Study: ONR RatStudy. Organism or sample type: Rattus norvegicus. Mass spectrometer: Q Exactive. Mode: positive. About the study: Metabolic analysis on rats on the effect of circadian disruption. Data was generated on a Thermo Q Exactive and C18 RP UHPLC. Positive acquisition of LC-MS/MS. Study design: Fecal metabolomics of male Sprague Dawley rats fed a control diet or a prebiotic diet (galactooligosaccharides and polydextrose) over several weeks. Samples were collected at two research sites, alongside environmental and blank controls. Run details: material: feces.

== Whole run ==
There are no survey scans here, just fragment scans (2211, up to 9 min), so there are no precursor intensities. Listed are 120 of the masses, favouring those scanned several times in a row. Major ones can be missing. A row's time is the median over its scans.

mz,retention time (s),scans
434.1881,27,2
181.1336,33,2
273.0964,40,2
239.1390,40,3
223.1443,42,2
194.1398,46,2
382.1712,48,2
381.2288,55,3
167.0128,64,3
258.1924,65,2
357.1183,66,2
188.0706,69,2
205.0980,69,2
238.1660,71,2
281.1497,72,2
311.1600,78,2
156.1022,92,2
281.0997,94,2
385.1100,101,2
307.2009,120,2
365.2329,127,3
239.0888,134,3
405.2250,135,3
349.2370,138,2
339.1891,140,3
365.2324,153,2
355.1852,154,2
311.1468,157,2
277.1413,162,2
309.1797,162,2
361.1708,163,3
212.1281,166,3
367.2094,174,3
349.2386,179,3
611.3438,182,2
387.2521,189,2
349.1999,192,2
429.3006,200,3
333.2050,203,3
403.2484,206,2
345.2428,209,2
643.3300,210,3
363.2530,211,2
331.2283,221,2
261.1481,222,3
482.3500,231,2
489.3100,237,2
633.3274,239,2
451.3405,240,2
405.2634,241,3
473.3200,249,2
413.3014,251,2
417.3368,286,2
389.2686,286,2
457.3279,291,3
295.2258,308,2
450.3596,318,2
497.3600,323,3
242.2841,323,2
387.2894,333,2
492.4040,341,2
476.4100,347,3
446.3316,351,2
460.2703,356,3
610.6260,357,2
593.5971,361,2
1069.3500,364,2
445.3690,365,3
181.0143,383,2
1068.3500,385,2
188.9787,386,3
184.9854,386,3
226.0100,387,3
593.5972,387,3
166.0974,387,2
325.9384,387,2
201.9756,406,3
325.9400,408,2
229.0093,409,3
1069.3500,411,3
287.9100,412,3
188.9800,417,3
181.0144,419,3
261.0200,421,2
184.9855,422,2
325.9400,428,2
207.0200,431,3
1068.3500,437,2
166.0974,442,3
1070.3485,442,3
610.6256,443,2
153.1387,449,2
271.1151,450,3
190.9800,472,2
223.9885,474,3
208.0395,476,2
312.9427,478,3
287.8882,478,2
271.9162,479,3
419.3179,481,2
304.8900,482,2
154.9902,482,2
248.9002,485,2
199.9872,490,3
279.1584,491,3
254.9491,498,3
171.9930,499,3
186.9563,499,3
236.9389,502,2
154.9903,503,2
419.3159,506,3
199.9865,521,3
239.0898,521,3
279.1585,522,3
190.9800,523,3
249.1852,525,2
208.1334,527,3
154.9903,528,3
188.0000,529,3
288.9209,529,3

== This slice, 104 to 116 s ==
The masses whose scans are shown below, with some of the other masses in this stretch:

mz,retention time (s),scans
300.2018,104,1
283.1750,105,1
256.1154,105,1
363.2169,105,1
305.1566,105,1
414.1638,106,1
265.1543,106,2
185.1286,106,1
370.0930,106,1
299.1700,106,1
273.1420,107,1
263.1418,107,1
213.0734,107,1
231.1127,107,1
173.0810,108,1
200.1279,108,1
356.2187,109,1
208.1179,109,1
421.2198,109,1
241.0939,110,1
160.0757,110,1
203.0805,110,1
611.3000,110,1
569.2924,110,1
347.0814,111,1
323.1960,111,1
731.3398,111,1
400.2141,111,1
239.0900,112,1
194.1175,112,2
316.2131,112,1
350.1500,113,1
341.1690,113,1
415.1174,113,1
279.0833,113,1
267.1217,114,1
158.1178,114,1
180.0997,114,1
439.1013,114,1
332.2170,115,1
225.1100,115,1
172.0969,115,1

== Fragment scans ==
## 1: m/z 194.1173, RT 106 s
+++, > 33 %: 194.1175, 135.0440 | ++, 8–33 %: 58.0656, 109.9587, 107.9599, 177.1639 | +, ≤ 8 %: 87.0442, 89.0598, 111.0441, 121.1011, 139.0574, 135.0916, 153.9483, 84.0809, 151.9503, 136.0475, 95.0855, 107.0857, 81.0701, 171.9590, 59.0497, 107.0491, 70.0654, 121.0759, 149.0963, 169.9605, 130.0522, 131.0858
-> C11H16NO2+; most likely C11H15NO2 as [M+H]+. No structure assigned.
Peak formulas, by exact mass:
  m/z 194.1175 C11H16NO2+ (precursor)
  m/z 149.0963 C10H13O+
  m/z 135.0440 C8H7O2+
  m/z 131.0858 C10H11+
  m/z 111.0441 C6H7O2+
  m/z 107.0857 C8H11+
  m/z 107.0491 C7H7O+
  m/z 95.0855 C7H11+
  m/z 87.0442 C4H7O2+
  m/z 84.0809 C5H10N+
  m/z 81.0701 C6H9+
  m/z 70.0654 C4H8N+
  m/z 59.0497 C3H7O+
  m/z 58.0656 C3H8N+

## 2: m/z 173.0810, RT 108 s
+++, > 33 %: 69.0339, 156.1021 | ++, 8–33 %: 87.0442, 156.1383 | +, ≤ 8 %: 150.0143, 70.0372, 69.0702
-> Best ion formula, uncertain: C8H13O4+.
Peak formulas, by exact mass:
  m/z 87.0442 C4H7O2+
  m/z 69.0702 C5H9+
  m/z 69.0339 C4H5O+

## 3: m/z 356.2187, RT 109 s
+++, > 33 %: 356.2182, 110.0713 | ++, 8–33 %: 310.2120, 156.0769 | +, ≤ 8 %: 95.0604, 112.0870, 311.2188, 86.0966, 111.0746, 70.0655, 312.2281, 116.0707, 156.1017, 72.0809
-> C17H30N3O5+; most likely C17H29N3O5 as [M+H]+. No structure assigned. Likely class: Carboxylic acids and derivatives.
Peak formulas, by exact mass:
  m/z 356.2182 C17H30N3O5+ (precursor)
  m/z 312.2281 C16H30N3O3+
  m/z 311.2188 C16H29N3O3+•
  m/z 310.2120 C16H28N3O3+
  m/z 156.1017 C8H14NO2+
  m/z 156.0769 C6H10N3O2+
  m/z 116.0707 C5H10NO2+
  m/z 112.0870 C5H10N3+
  m/z 110.0713 C5H8N3+
  m/z 95.0604 C5H7N2+
  m/z 86.0966 C5H12N+
  m/z 72.0809 C4H10N+
  m/z 70.0655 C4H8N+

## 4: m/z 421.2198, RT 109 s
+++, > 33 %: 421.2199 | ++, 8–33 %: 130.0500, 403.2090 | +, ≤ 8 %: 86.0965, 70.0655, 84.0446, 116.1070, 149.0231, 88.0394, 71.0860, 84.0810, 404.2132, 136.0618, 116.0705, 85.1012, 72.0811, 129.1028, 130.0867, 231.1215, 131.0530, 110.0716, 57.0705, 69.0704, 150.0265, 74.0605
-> Candidate ion formulas, none certain: C19H29N6O5+ 0.31. Neutral losses: H2O to 403.2090. Small ions: 130.0867 C6H12NO2+, 130.0500 C5H8NO3+, 129.1028 C6H13N2O+, 116.1070 C6H14NO+, 116.0705 C5H10NO2+, 88.0394 C3H6NO2+, 86.0965 C5H12N+, 85.1012 C6H13+, 84.0810 C5H10N+, 84.0446 C4H6NO+, 72.0811 C4H10N+, 71.0860 C5H11+, 70.0655 C4H8N+.

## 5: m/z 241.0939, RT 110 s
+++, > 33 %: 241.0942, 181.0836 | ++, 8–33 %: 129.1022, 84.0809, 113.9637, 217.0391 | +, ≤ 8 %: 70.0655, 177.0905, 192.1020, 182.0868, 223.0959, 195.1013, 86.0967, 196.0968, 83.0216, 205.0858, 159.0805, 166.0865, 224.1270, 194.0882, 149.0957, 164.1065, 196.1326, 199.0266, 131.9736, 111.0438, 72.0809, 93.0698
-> Small ions: 86.0967 C5H12N+, 84.0809 C5H10N+, 70.0655 C4H8N+.

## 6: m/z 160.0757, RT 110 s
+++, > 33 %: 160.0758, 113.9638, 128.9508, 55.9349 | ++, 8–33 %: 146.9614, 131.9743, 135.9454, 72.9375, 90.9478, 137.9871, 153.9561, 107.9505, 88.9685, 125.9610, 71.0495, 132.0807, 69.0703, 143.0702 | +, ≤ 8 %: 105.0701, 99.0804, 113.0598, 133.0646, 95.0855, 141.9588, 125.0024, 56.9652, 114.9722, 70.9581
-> Best ion formula, uncertain: C10H10NO+. Much of the strong signal is not assigned to this ion.

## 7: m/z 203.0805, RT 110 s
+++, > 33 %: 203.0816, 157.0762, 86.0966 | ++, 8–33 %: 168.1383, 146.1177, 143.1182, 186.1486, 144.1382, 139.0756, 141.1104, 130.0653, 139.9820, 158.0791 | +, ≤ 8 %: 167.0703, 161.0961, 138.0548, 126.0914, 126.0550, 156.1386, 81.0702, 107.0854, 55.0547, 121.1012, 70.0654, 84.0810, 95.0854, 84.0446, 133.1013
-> C11H11N2O2+; most likely C11H10N2O2 as [M+H]+. No structure assigned.

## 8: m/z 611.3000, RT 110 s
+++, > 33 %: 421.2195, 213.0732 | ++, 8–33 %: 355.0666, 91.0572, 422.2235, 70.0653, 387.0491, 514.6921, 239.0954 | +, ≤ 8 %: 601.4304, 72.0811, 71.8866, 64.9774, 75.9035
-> Small ions: 72.0811 C4H10N+, 70.0653 C4H8N+.

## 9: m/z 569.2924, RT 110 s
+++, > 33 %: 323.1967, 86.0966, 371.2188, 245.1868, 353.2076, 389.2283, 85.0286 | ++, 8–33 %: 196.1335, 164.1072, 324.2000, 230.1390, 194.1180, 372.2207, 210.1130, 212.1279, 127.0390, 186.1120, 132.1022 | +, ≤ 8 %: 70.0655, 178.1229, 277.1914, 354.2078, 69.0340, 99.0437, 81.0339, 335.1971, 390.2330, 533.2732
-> Best ion formula, uncertain: C24H45N2O13+.
Peak formulas, by exact mass:
  m/z 533.2732 C24H41N2O11+
  m/z 389.2283 C18H33N2O7+
  m/z 371.2188 C18H31N2O6+
  m/z 277.1914 C16H25N2O2+
  m/z 245.1868 C12H25N2O3+
  m/z 230.1390 C11H20NO4+
  m/z 212.1279 C11H18NO3+
  m/z 210.1130 C11H16NO3+
  m/z 196.1335 C11H18NO2+
  m/z 194.1180 C11H16NO2+
  m/z 186.1120 C9H16NO3+
  m/z 178.1229 C11H16NO+
  m/z 164.1072 C10H14NO+
  m/z 132.1022 C6H14NO2+
  m/z 127.0390 C6H7O3+
  m/z 99.0437 C5H7O2+
  m/z 86.0966 C5H12N+
  m/z 85.0286 C4H5O2+
  m/z 81.0339 C5H5O+
  m/z 70.0655 C4H8N+
  m/z 69.0340 C4H5O+

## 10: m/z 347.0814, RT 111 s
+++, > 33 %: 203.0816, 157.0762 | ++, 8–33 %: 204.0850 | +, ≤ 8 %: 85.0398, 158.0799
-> Candidate ion formulas, none certain: C15H15N4O4S+ 0.28. Small ions: 157.0762 C10H9N2+, 85.0398 C3H5N2O+.

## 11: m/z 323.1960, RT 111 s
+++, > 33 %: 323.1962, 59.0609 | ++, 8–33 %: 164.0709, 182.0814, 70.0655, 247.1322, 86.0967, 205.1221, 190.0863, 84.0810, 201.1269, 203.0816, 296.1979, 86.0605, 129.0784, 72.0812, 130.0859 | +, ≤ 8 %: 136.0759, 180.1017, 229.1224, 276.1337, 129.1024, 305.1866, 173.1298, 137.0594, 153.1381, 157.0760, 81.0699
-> Best ion formula, uncertain: C17H27N2O4+.
Peak formulas, by exact mass:
  m/z 323.1962 C17H27N2O4+ (precursor)
  m/z 305.1866 C17H25N2O3+
  m/z 247.1322 C15H19O3+
  m/z 229.1224 C15H17O2+
  m/z 205.1221 C13H17O2+
  m/z 201.1269 C14H17O+
  m/z 190.0863 C11H12NO2+
  m/z 182.0814 C9H12NO3+
  m/z 180.1017 C10H14NO2+
  m/z 164.0709 C9H10NO2+
  m/z 157.0760 C10H9N2+
  m/z 153.1381 C9H17N2+
  m/z 137.0594 C8H9O2+
  m/z 136.0759 C8H10NO+
  m/z 130.0859 C6H12NO2+
  m/z 129.1024 C6H13N2O+
  m/z 86.0967 C5H12N+
  m/z 86.0605 C4H8NO+
  m/z 84.0810 C5H10N+
  m/z 81.0699 C6H9+
  m/z 72.0812 C4H10N+
  m/z 70.0655 C4H8N+
  m/z 59.0609 C2H7N2+

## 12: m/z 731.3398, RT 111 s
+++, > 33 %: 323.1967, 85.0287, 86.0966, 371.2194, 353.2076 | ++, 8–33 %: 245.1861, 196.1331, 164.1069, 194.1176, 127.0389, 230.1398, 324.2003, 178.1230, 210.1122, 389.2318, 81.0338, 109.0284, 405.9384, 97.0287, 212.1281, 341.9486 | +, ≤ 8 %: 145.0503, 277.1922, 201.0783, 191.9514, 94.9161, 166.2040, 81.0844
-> Small ions: 97.0287 C5H5O2+, 86.0966 C5H12N+, 85.0287 C4H5O2+, 81.0338 C5H5O+.

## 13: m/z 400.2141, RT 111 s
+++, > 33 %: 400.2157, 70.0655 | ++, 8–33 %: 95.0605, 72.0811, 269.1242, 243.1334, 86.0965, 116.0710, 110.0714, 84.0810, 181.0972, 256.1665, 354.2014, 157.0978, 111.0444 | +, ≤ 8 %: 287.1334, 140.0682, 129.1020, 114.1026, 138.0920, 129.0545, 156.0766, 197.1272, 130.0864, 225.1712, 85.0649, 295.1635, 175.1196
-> Small ions: 156.0766 C6H10N3O2+, 138.0920 C8H12NO+, 130.0864 C6H12NO2+, 116.0710 C5H10NO2+, 111.0444 C6H7O2+, 95.0605 C5H7N2+, 86.0965 C5H12N+, 85.0649 C5H9O+, 84.0810 C5H10N+, 72.0811 C4H10N+, 70.0655 C4H8N+.

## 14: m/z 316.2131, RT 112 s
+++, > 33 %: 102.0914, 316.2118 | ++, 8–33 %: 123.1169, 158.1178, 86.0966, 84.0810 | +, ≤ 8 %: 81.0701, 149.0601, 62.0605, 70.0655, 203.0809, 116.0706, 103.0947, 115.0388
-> C16H30NO5+; most likely C16H29NO5 as [M+H]+. No structure assigned. Likely class: Fatty Acyls.
Ranked candidates for C16H29NO5 [M+H]+:
  COC(=O)CCC(=O)OCCN1C(C)(C)CC(O)CC1(C)C (10%)
  CC1(C)CC(OC(=O)CCCC(=O)O)CC(C)(C)N1CCO (in silico) (4%)
  COC(=O)CCC(=O)OC1CC(C)(C)N(CCO)C(C)(C)C1 (in silico) (4%)
  other (82%)
Peak formulas, by exact mass:
  m/z 316.2118 C16H30NO5+ (precursor)
  m/z 158.1178 C8H16NO2+
  m/z 149.0601 C9H9O2+
  m/z 123.1169 C9H15+
  m/z 116.0706 C5H10NO2+
  m/z 115.0388 C5H7O3+
  m/z 102.0914 C5H12NO+
  m/z 86.0966 C5H12N+
  m/z 84.0810 C5H10N+
  m/z 81.0701 C6H9+
  m/z 70.0655 C4H8N+
  m/z 62.0605 C2H8NO+

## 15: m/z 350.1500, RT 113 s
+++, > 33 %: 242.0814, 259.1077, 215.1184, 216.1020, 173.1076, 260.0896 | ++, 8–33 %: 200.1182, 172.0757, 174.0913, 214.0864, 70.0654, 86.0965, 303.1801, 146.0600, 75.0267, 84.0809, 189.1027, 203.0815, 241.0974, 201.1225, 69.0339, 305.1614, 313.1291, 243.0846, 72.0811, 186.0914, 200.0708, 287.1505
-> Candidate ion formulas, none certain: C20H20N3O3+ 0.59. Top candidate: [M+H]+ of C20H19N3O3. Under C20H20N3O3+: peaks explained: 259.1077 C14H15N2O3+, 242.0814 C14H12NO3+, 241.0974 C14H13N2O2+, 216.1020 C13H14NO2+, 215.1184 C13H15N2O+, 214.0864 C13H12NO2+, 203.0815 C11H11N2O2+, 200.1182 C12H14N3+, 200.0708 C12H10NO2+, 189.1027 C11H13N2O+, 186.0914 C12H12NO+, 174.0913 C11H12NO+, 173.1076 C11H13N2+, 172.0757 C11H10NO+, 146.0600 C9H8NO+, 86.0965 C5H12N+, 84.0809 C5H10N+, 72.0811 C4H10N+, 70.0654 C4H8N+, 69.0339 C4H5O+.

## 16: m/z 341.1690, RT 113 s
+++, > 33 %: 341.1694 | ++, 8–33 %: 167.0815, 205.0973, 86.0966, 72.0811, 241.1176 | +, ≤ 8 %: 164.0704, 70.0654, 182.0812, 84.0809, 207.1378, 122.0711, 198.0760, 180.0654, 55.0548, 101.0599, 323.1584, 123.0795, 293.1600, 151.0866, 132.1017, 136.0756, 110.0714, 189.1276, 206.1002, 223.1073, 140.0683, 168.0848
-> Best ion formula, uncertain: C16H25N2O6+. A better scan would help confirm this.
Peak formulas, by exact mass:
  m/z 341.1694 C16H25N2O6+ (precursor)
  m/z 323.1584 C16H23N2O5+
  m/z 241.1176 C11H17N2O4+
  m/z 223.1073 C11H15N2O3+
  m/z 207.1378 C13H19O2+
  m/z 205.0973 C11H13N2O2+
  m/z 198.0760 C9H12NO4+
  m/z 189.1276 C13H17O+
  m/z 182.0812 C9H12NO3+
  m/z 180.0654 C9H10NO3+
  m/z 167.0815 C8H11N2O2+
  m/z 164.0704 C9H10NO2+
  m/z 151.0866 C8H11N2O+
  m/z 136.0756 C8H10NO+
  m/z 132.1017 C6H14NO2+
  m/z 123.0795 C8H11O+
  m/z 101.0599 C5H9O2+
  m/z 86.0966 C5H12N+
  m/z 84.0809 C5H10N+
  m/z 72.0811 C4H10N+
  m/z 70.0654 C4H8N+
  m/z 55.0548 C4H7+

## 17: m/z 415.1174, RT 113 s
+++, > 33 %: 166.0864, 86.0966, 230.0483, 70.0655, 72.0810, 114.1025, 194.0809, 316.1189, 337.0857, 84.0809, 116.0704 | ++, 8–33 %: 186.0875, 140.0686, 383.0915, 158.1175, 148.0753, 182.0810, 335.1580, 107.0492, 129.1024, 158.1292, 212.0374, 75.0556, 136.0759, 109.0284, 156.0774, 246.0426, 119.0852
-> Neutral losses: CH4O to 383.0915, C8H13NO5 to 212.0374. Small ions: 136.0759 C8H10NO+, 129.1024 C6H13N2O+, 119.0852 C9H11+, 116.0704 C5H10NO2+, 114.1025 C5H12N3+, 107.0492 C7H7O+, 86.0966 C5H12N+, 84.0809 C5H10N+, 75.0556 C2H7N2O+, 72.0810 C4H10N+, 70.0655 C4H8N+.

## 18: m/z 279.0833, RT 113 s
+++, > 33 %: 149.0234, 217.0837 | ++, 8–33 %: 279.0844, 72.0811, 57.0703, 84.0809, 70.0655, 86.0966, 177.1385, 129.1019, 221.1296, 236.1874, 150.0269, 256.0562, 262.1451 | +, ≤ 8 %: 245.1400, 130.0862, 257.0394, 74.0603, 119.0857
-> Candidate ion formulas, none certain: C10H19N2O3S2+ 0.24. Small ions: 119.0857 C9H11+, 74.0603 C3H8NO+, 72.0811 C4H10N+, 70.0655 C4H8N+, 57.0703 C4H9+.

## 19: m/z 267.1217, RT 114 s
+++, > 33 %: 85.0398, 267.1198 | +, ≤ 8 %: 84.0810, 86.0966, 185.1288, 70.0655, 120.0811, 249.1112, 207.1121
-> Best ion formula, uncertain: C12H20NaO5+. The call may need more than this one scan. Much of the strong signal is not assigned to this ion.

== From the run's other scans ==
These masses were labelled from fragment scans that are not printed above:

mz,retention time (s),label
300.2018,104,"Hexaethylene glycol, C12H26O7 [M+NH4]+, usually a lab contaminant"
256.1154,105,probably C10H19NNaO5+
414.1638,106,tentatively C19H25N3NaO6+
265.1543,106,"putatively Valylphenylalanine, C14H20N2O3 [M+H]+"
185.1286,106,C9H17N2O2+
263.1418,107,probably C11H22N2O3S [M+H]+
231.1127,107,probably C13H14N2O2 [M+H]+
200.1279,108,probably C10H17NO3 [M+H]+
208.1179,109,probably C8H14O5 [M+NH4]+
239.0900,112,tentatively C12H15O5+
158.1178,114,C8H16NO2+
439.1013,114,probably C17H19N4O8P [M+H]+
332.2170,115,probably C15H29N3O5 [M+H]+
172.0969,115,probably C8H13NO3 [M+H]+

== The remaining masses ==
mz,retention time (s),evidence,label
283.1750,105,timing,"probably [M+H]+ of the molecule that gives 300.2018 (Hexaethylene glycol), usually a lab contaminant"
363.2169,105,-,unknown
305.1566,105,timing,"probably [M+Na]+ of the molecule that gives 300.2018 (Hexaethylene glycol), usually a lab contaminant"
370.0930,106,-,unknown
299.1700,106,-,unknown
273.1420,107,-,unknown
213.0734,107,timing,probably [M+Na]+ of the molecule that gives 208.1179 (C8H14O5)
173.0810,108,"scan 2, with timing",probably [M+H-H2O]+ of the molecule that gives 208.1179 (C8H14O5)
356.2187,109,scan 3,probably C17H29N3O5 [M+H]+
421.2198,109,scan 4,unknown
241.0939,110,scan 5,unknown
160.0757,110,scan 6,tentatively C10H10NO+ (the spectrum may be mixed)
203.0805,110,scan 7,probably C11H10N2O2 [M+H]+
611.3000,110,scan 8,unknown
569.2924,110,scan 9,tentatively C24H45N2O13+
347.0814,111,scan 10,unknown
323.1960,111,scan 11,tentatively C17H27N2O4+
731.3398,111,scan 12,unknown
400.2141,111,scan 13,unknown
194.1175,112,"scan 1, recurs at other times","probably C11H15NO2 [M+H]+ (perhaps background, or a peak's tail)"
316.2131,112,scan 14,probably C16H29NO5 [M+H]+
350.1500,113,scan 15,unknown
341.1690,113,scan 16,tentatively C16H25N2O6+
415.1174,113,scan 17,unknown
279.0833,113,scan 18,unknown
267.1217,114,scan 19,tentatively C12H20NaO5+ (the spectrum may be mixed)
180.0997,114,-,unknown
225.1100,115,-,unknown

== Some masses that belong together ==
- At 104 s, 3 masses probably come from one molecule, Hexaethylene glycol (C12H26O7), usually a lab contaminant: 300.2018 [M+NH4]+, 283.1750 [M+H]+ and 305.1566 [M+Na]+.
- At 109 s, 3 masses probably come from one molecule, C8H14O5: 208.1179 [M+NH4]+, 213.0734 [M+Na]+ and 173.0810 [M+H-H2O]+.